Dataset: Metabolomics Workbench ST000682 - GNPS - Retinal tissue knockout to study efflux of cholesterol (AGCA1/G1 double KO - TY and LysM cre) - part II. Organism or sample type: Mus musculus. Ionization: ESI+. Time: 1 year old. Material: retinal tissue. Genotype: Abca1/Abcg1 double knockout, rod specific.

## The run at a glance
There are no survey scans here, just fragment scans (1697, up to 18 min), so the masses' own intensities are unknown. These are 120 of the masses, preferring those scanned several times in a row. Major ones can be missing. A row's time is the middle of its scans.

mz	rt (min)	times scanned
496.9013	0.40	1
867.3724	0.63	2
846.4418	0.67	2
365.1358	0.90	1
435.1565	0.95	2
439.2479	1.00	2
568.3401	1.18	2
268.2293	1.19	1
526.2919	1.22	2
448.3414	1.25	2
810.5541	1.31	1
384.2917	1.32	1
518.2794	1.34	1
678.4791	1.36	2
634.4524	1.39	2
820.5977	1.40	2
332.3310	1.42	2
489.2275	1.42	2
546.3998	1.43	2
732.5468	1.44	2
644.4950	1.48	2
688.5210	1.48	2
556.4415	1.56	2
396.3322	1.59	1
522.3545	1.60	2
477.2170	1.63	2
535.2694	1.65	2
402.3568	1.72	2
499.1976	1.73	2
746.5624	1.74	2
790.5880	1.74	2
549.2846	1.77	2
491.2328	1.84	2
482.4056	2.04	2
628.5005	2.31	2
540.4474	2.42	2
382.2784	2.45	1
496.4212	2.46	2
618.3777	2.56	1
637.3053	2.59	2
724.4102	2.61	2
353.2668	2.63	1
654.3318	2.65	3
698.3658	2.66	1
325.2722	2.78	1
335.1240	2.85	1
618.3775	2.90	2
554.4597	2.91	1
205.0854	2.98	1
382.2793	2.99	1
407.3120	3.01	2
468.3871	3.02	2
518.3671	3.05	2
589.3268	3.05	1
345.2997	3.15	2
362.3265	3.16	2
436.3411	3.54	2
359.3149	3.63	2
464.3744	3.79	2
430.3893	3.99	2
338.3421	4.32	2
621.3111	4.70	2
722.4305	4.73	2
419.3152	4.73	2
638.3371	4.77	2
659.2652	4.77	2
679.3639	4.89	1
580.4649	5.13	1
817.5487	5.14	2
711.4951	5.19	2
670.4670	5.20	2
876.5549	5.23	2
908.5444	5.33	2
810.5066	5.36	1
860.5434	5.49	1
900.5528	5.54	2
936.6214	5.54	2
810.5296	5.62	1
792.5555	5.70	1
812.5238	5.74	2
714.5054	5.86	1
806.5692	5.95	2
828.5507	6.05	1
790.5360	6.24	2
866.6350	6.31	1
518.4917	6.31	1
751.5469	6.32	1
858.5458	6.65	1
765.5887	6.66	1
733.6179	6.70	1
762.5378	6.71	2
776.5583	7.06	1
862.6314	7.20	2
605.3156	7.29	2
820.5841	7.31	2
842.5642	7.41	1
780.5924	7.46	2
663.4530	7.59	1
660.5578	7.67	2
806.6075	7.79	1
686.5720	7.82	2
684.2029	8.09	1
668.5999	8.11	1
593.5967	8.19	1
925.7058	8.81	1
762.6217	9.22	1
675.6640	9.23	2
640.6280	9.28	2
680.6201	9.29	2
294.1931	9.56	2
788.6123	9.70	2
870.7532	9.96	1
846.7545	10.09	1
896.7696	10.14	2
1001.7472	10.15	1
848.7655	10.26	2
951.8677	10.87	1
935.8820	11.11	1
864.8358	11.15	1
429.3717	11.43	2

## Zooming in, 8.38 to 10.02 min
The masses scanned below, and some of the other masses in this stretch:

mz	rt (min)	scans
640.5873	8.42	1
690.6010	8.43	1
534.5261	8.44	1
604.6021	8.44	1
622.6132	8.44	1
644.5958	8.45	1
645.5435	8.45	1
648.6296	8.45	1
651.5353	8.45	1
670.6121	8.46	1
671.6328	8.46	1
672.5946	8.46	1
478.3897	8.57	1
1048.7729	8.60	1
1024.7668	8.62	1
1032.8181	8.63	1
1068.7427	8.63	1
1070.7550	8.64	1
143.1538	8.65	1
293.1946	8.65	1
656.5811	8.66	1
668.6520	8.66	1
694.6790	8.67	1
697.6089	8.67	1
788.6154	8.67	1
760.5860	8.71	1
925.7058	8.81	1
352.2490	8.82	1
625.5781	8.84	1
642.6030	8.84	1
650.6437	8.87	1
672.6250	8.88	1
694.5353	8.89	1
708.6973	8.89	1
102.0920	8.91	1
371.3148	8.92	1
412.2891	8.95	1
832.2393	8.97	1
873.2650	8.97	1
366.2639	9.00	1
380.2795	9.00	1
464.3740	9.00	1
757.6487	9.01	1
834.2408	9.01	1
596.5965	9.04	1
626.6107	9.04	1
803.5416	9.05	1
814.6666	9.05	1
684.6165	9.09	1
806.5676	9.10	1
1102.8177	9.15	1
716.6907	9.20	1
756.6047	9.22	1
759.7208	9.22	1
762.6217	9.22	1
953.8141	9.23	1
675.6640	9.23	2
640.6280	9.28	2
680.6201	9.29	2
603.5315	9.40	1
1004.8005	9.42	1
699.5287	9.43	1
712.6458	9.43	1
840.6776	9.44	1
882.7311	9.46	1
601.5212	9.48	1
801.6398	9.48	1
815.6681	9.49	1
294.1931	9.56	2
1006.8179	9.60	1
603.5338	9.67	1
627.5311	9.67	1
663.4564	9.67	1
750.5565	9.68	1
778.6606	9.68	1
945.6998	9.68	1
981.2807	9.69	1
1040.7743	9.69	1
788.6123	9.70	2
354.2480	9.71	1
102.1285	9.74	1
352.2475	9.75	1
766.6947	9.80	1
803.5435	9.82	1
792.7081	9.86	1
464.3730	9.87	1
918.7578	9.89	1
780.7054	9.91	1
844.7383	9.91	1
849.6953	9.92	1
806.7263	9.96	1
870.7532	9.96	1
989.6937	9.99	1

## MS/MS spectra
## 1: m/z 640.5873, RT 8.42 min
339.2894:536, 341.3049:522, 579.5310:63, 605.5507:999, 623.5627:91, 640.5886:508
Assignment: DG 18:0_18:1, C39H74O5, [M+NH4]+; diacylglycerol by its class-specific fragments.
Peak assignments:
- m/z 640.5886 precursor
- m/z 623.5627 C39H75O5+ (NH3 lost)
- m/z 605.5507 C39H73O4+ (H2O + NH3 lost)
- m/z 579.5310 C37H71O4+ (C2H7NO lost)
- m/z 341.3049 C21H41O3+
- m/z 339.2894 C21H39O3+

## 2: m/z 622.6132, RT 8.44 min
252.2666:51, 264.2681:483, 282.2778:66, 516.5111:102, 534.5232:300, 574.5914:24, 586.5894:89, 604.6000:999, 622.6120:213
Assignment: Cer 18:1;O2/22:0, C40H79NO3, [M+H]+; ceramide by its class-specific fragments.
Peak assignments:
- m/z 622.6120 precursor
- m/z 604.6000 C40H78NO2+ (H2O lost)
- m/z 586.5894 C40H76NO+ (2 H2O lost)
- m/z 534.5232 C35H68NO2+ (C5H12O lost)
- m/z 282.2778 C18H36NO+
- m/z 264.2681 C18H34N+

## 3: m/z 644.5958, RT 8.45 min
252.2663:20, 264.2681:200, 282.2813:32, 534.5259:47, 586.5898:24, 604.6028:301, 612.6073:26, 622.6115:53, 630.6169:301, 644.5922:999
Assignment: Appears at about the same time as scan 2, and together they fit one molecule, C40H79NO3, as [M+H]+ there and [M+Na]+ here. Probably Cer 40:1;O2, C40H79NO3, as [M+Na]+. (p = 0.88).
Peak assignments:
- m/z 644.5922 precursor
- m/z 534.5259 C35H68NO2+ (C5H11NaO lost)
- m/z 264.2681 C18H34N+

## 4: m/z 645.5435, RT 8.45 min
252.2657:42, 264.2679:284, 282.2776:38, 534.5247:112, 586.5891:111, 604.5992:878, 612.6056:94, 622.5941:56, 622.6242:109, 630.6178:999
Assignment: Appears at about the same time as scan 1, and the two masses fit one molecule, C39H74O5, as [M+NH4]+ there and [M+Na]+ here. That would make the ion C39H74NaO5+.

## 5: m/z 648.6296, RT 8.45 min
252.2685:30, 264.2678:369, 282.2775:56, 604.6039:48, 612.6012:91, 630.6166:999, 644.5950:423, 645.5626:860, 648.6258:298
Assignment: The fragments point to ceramide: Cer 18:1;O2/24:1, C42H81NO3, [M+H]+.
Peak assignments:
- m/z 648.6258 precursor
- m/z 630.6166 C42H80NO2+ (H2O lost)
- m/z 604.6039 C40H78NO2+ (C2H4O lost)
- m/z 282.2775 C18H36NO+
- m/z 264.2678 C18H34N+

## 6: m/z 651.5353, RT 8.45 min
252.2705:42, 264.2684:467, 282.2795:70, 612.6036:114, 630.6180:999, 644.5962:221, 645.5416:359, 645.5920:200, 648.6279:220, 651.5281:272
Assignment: Likely inorganic or metal-containing ion. (p = 0.80)

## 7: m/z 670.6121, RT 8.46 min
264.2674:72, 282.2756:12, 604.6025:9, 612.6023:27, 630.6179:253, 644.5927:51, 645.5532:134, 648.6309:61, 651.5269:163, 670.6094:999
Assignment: Elutes with scan 5, and the two masses fit one molecule, C42H81NO3, as [M+H]+ there and [M+Na]+ here. A weak lead: Cer 42:2;O2, C42H81NO3, [M+Na]+. This ion alone may not settle the call. (p = 0.52).
Peak assignments:
- m/z 670.6094 precursor
- m/z 644.5927 C40H79NNaO3+ (C2H2 lost)
- m/z 612.6023 C40H79NNaO+ (C2H2O2 lost)

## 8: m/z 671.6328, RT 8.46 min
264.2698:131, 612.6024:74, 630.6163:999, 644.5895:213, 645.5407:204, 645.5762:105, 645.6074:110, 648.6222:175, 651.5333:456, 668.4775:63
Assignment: Likely inorganic or metal-containing ion. (p = 0.65)

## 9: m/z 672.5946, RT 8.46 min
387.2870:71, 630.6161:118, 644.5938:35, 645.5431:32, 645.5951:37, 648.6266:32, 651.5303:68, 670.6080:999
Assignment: Likely inorganic or metal-containing ion. (p = 0.65)

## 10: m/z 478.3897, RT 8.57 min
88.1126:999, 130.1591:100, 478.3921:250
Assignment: Best ion formula, uncertain: C29H52NO4+. A better scan would help confirm this. (p = 0.80).
Peak assignments:
- m/z 478.3921 precursor
- m/z 130.1591 C8H20N+
- m/z 88.1126 C5H14N+

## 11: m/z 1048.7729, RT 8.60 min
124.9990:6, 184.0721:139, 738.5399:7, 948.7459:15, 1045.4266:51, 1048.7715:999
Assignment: Best ion formula, uncertain: C64H107NO8P+. (p = 0.52).
Peak assignments:
- m/z 1048.7715 precursor
- m/z 738.5399 C42H77NO7P+
- m/z 184.0721 C5H15NO4P+

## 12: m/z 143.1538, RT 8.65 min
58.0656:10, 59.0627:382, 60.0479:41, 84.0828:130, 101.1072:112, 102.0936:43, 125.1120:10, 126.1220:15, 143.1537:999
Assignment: Best ion formula, uncertain: C8H19N2+. The call may need more than this one scan.

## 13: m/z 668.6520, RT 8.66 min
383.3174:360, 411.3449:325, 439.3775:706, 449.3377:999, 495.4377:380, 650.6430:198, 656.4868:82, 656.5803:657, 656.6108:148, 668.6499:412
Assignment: Best ion formula, uncertain: C42H86NO4+. A better scan would help confirm this. Much of the strong signal is not assigned to this ion.

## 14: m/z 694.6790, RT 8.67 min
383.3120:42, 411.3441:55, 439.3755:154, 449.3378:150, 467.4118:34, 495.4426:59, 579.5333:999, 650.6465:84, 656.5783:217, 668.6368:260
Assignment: Ranked ion formulas (unconfirmed): C43H88N3O3+ 0.10. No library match.

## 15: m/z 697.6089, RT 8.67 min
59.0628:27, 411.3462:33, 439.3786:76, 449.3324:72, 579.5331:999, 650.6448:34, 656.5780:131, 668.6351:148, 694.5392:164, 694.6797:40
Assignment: Likely inorganic or metal-containing ion. (p = 0.80)

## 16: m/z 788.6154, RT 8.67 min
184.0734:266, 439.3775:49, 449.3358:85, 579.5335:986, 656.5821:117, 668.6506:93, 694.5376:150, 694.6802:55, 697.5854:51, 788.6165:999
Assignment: Likely formula C44H86NO8P ([M+H]+, ion C44H87NO8P+). (p = 0.74).
Peak assignments:
- m/z 788.6165 precursor
- m/z 694.5376 C37H77NO8P+ (C7H10 lost)
- m/z 668.6506 C42H86NO4+ (C2HO4P lost)
- m/z 579.5335 C37H71O4+
- m/z 449.3358 C24H50O5P+
- m/z 439.3775 C27H51O4+
- m/z 184.0734 C5H15NO4P+

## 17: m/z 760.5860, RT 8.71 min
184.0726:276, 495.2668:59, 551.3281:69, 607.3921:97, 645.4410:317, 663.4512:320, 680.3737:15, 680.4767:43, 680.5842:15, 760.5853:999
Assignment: phosphatidylcholine; PC 34:1; C42H82NO8P; [M+H]+.
Peak assignments:
- m/z 760.5853 precursor
- m/z 184.0726 C5H15NO4P+

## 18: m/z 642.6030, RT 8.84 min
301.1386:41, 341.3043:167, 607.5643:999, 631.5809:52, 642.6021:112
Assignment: Best ion formula, uncertain: C39H80NO5+.
Peak assignments:
- m/z 642.6021 precursor
- m/z 607.5643 C39H75O4+ (H2O + NH3 lost)
- m/z 341.3043 C21H41O3+

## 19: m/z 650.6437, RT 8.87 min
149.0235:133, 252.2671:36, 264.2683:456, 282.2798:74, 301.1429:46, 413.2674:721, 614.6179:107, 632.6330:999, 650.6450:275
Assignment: Fragments are those of a ceramide. Mass fits Cer 18:1;O2/24:0, C42H83NO3, as [M+H]+.
Peak assignments:
- m/z 650.6450 precursor
- m/z 632.6330 C42H82NO2+ (H2O lost)
- m/z 282.2798 C18H36NO+
- m/z 264.2683 C18H34N+

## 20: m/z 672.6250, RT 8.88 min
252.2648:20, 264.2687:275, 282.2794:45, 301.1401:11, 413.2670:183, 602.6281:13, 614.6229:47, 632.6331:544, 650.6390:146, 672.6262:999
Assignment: Appears at about the same time as scan 19, and together they fit one molecule, C42H83NO3, as [M+H]+ there and [M+Na]+ here. That would make the ion C42H83NNaO3+.
Peak assignments:
- m/z 672.6262 precursor
- m/z 282.2794 C18H36NO+
- m/z 264.2687 C18H34N+

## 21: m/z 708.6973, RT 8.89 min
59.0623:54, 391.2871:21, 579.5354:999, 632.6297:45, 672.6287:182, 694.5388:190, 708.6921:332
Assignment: Ranked ion formulas (unconfirmed): C49H90NO+ 0.10. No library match.

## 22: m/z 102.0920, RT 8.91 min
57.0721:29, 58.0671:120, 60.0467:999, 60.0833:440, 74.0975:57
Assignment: Best ion formula, uncertain: C5H12NO+.

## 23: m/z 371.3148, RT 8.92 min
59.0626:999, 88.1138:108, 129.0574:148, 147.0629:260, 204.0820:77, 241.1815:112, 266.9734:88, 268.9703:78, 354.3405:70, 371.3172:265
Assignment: Best ion formula, uncertain: C22H43O4+. A better scan would help confirm this.

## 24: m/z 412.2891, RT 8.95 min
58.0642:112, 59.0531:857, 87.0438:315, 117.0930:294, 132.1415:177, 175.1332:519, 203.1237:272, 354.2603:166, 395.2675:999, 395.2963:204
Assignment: Low-mass fragments fit 87.0438 C4H7O2+, 58.0642 C3H8N+. Formula: undetermined. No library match.

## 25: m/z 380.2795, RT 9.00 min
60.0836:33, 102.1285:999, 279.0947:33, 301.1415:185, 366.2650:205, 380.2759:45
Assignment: Ranked ion formulas (unconfirmed): C22H38NO4+ 0.61. Top candidate: [M+H]+ of C22H37NO4. Under C22H38NO4+: fragments: 366.2650 C21H36NO4+, 102.1285 C6H16N+. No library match.

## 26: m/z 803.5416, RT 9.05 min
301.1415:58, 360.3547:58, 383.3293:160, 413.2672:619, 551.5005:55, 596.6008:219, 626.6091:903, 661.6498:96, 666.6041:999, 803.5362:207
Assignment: Best ion formula, uncertain: C48H76NaO8+. Much of the strong signal is not assigned to this ion.

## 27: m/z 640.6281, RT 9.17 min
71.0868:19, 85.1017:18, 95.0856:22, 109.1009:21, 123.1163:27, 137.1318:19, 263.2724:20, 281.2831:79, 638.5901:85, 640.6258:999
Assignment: Low-mass fragments fit 137.1318 C10H17+, 123.1163 C9H15+, 109.1009 C8H13+, 95.0856 C7H11+, 85.1017 C6H13+. Formula: undetermined. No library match.

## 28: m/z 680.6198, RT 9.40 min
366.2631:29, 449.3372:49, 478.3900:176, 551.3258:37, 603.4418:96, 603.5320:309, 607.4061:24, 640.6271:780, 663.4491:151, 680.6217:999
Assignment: Ranked ion formulas (unconfirmed): C42H82NO5+ 0.53. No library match.

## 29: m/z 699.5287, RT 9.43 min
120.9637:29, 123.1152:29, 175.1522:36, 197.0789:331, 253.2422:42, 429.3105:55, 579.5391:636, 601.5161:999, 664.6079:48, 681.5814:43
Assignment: Likely inorganic or metal-containing ion. (p = 0.80)

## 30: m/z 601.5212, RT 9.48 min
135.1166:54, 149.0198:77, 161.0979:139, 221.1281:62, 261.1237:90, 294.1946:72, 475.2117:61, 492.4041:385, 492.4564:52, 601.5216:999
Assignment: Low-mass fragments fit 135.1166 C10H15+. Formula: undetermined. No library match.

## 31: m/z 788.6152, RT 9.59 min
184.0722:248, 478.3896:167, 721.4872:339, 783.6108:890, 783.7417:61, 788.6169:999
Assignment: Best ion formula, uncertain: C44H87NO8P+.

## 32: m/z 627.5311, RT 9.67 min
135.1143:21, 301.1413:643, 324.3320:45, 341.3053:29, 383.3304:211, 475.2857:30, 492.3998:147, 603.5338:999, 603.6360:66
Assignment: Ranked ion formulas (unconfirmed): C41H71O4+ 0.13. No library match.

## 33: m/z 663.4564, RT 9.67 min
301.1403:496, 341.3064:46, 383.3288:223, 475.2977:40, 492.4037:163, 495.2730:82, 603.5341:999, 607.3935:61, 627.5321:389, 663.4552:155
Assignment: Best ion formula, uncertain: C42H64O4P+. A better scan would help confirm this. Much of the strong signal is not assigned to this ion.

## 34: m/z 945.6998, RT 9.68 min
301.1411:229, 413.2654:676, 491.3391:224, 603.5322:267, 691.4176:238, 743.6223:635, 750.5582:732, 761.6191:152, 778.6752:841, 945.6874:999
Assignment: Best ion formula, uncertain: C61H94NaO6+. This ion alone may not settle the call. (p = 0.78).
Peak assignments:
- m/z 945.6874 precursor
- m/z 743.6223 C47H83O6+
- m/z 491.3391 C29H47O6+
- m/z 413.2654 C24H38NaO4+
- m/z 301.1411 C16H22NaO4+

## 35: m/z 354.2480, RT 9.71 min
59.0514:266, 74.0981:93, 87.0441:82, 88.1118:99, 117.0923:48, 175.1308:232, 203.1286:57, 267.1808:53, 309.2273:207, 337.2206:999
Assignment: Losses from the precursor: NH3 to 337.2206, CH3NO to 309.2273. Ranked ion formulas (unconfirmed): C16H36NO7+ 0.78. Under C16H36NO7+: fragment formulas: 337.2206 C16H33O7+, 309.2273 C15H33O6+, 267.1808 C12H27O6+, 87.0441 C4H7O2+. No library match.

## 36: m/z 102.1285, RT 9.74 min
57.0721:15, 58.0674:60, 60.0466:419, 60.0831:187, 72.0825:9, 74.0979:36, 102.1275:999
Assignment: Best ion formula, uncertain: C6H16N+.

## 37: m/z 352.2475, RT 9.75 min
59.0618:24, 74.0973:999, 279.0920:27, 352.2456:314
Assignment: Ion formula C20H34NO4+; adduct and structure open. A better scan would help confirm this. (p = 0.93).
Peak assignments:
- m/z 352.2456 precursor
- m/z 74.0973 C4H12N+

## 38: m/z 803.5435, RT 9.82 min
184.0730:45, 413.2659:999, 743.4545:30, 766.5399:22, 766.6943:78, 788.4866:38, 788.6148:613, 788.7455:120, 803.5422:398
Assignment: Best ion formula, uncertain: C48H76NaO8+. (p = 0.75)

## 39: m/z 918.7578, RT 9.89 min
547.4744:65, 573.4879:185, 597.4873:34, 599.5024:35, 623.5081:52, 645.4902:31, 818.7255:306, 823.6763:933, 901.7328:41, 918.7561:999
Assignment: Best ion formula, uncertain: C59H100NO6+. (p = 0.71).
Peak assignments:
- m/z 918.7561 precursor
- m/z 901.7328 C59H97O6+ (NH3 lost)
- m/z 823.6763 C53H91O6+ (C6H9N lost)
- m/z 818.7255 C51H96NO6+ (C8H4 lost)
- m/z 573.4879 C37H65O4+

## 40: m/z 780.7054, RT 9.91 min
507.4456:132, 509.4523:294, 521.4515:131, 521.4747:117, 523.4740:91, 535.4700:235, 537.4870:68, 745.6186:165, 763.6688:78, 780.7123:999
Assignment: Ion formula C48H94NO6+; adduct and structure open.

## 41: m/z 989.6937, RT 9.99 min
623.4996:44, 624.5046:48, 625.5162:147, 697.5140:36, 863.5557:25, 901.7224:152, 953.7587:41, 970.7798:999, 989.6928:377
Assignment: Best ion formula, uncertain: C63H98KO6+. This ion alone may not settle the call. Much of the strong signal is not assigned to this ion.

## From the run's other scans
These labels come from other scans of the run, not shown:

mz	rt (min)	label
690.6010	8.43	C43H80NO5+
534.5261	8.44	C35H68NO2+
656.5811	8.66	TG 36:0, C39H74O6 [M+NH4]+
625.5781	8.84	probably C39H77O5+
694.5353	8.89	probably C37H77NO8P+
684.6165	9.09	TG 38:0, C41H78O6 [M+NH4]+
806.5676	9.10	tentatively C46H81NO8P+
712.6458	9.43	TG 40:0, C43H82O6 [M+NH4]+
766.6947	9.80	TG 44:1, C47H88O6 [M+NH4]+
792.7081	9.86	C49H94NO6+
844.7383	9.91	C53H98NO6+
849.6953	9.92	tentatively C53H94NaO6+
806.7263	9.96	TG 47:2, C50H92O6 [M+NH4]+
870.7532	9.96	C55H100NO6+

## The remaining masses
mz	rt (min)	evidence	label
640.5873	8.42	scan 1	DG 18:0_18:1, C39H74O5 [M+NH4]+
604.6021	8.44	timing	probably [M+H-H2O]+ of the molecule that gives 622.6132 (Cer 18:1;O2/22:0)
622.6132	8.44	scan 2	Cer 18:1;O2/22:0, C40H79NO3 [M+H]+
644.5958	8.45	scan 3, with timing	probably [M+Na]+ of the molecule that gives 622.6132 (Cer 18:1;O2/22:0)
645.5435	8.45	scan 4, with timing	probably [M+Na]+ of the molecule that gives 640.5873 (DG 18:0_18:1)
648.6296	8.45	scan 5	Cer 18:1;O2/24:1, C42H81NO3 [M+H]+
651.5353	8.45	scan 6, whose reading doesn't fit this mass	unknown
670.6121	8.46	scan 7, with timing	probably [M+Na]+ of the molecule that gives 648.6296 (Cer 18:1;O2/24:1)
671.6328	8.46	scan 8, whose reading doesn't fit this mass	unknown
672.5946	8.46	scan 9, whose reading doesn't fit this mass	unknown
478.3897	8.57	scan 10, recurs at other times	tentatively C29H52NO4+ (perhaps background, or a peak's tail)
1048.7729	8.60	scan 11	tentatively C64H107NO8P+
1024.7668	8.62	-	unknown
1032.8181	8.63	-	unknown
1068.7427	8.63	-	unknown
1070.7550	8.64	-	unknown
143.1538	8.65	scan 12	tentatively C8H19N2+
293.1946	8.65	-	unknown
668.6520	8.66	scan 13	tentatively C42H86NO4+ (the spectrum may be mixed)
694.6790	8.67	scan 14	unknown
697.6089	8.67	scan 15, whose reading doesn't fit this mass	unknown
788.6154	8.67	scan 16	probably C44H86NO8P [M+H]+
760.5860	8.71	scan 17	PC 34:1, C42H82NO8P [M+H]+
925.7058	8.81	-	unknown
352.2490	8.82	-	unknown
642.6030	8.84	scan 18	tentatively C39H80NO5+
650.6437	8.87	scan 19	Cer 18:1;O2/24:0, C42H83NO3 [M+H]+
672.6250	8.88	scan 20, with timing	probably [M+Na]+ of the molecule that gives 650.6437 (Cer 18:1;O2/24:0)
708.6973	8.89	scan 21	unknown
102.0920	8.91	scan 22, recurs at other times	tentatively C5H12NO+ (perhaps background, or a peak's tail)
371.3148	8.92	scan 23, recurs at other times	tentatively C22H43O4+ (perhaps background, or a peak's tail)
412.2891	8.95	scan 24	unknown
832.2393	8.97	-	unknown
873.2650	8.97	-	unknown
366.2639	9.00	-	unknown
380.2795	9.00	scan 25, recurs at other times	unknown (perhaps background, or a peak's tail)
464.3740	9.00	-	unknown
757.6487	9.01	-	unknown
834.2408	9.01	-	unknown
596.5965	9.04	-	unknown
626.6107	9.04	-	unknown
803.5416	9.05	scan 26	tentatively C48H76NaO8+ (the spectrum may be mixed)
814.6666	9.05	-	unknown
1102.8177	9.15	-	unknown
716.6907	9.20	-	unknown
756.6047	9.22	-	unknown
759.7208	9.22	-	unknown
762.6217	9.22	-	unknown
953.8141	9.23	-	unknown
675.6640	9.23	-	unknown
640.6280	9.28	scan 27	unknown
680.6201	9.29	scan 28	unknown
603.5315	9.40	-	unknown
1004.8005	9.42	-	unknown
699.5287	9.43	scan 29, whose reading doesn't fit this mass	unknown
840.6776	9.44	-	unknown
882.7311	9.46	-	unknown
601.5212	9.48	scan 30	unknown
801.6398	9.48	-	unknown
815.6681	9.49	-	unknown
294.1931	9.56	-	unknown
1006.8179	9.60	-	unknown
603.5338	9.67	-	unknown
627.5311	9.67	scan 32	unknown
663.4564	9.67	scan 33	tentatively C42H64O4P+ (the spectrum may be mixed)
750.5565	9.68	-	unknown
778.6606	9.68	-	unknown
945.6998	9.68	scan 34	tentatively C61H94NaO6+
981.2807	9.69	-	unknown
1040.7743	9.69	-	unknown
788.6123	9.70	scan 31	tentatively C44H87NO8P+
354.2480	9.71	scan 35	unknown
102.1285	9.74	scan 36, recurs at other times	tentatively C6H16N+ (perhaps background, or a peak's tail)
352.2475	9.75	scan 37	probably C20H34NO4+
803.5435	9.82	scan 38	tentatively C48H76NaO8+
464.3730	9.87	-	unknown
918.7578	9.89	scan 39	tentatively C59H100NO6+
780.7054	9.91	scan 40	probably C48H94NO6+
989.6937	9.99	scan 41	tentatively C63H98KO6+ (the spectrum may be mixed)

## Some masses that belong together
- At 8.42 min, 2 masses probably come from one molecule, DG 18:0_18:1 (C39H74O5): 640.5873 [M+NH4]+ and 645.5435 [M+Na]+.
- At 8.44 min, 3 masses probably come from one molecule, Cer 18:1;O2/22:0 (C40H79NO3): 622.6132 [M+H]+, 644.5958 [M+Na]+ and 604.6021 [M+H-H2O]+.
- At 8.45 min, 2 masses probably come from one molecule, Cer 18:1;O2/24:1 (C42H81NO3): 648.6296 [M+H]+ and 670.6121 [M+Na]+.
- At 8.87 min, 2 masses probably come from one molecule, Cer 18:1;O2/24:0 (C42H83NO3): 650.6437 [M+H]+ and 672.6250 [M+Na]+.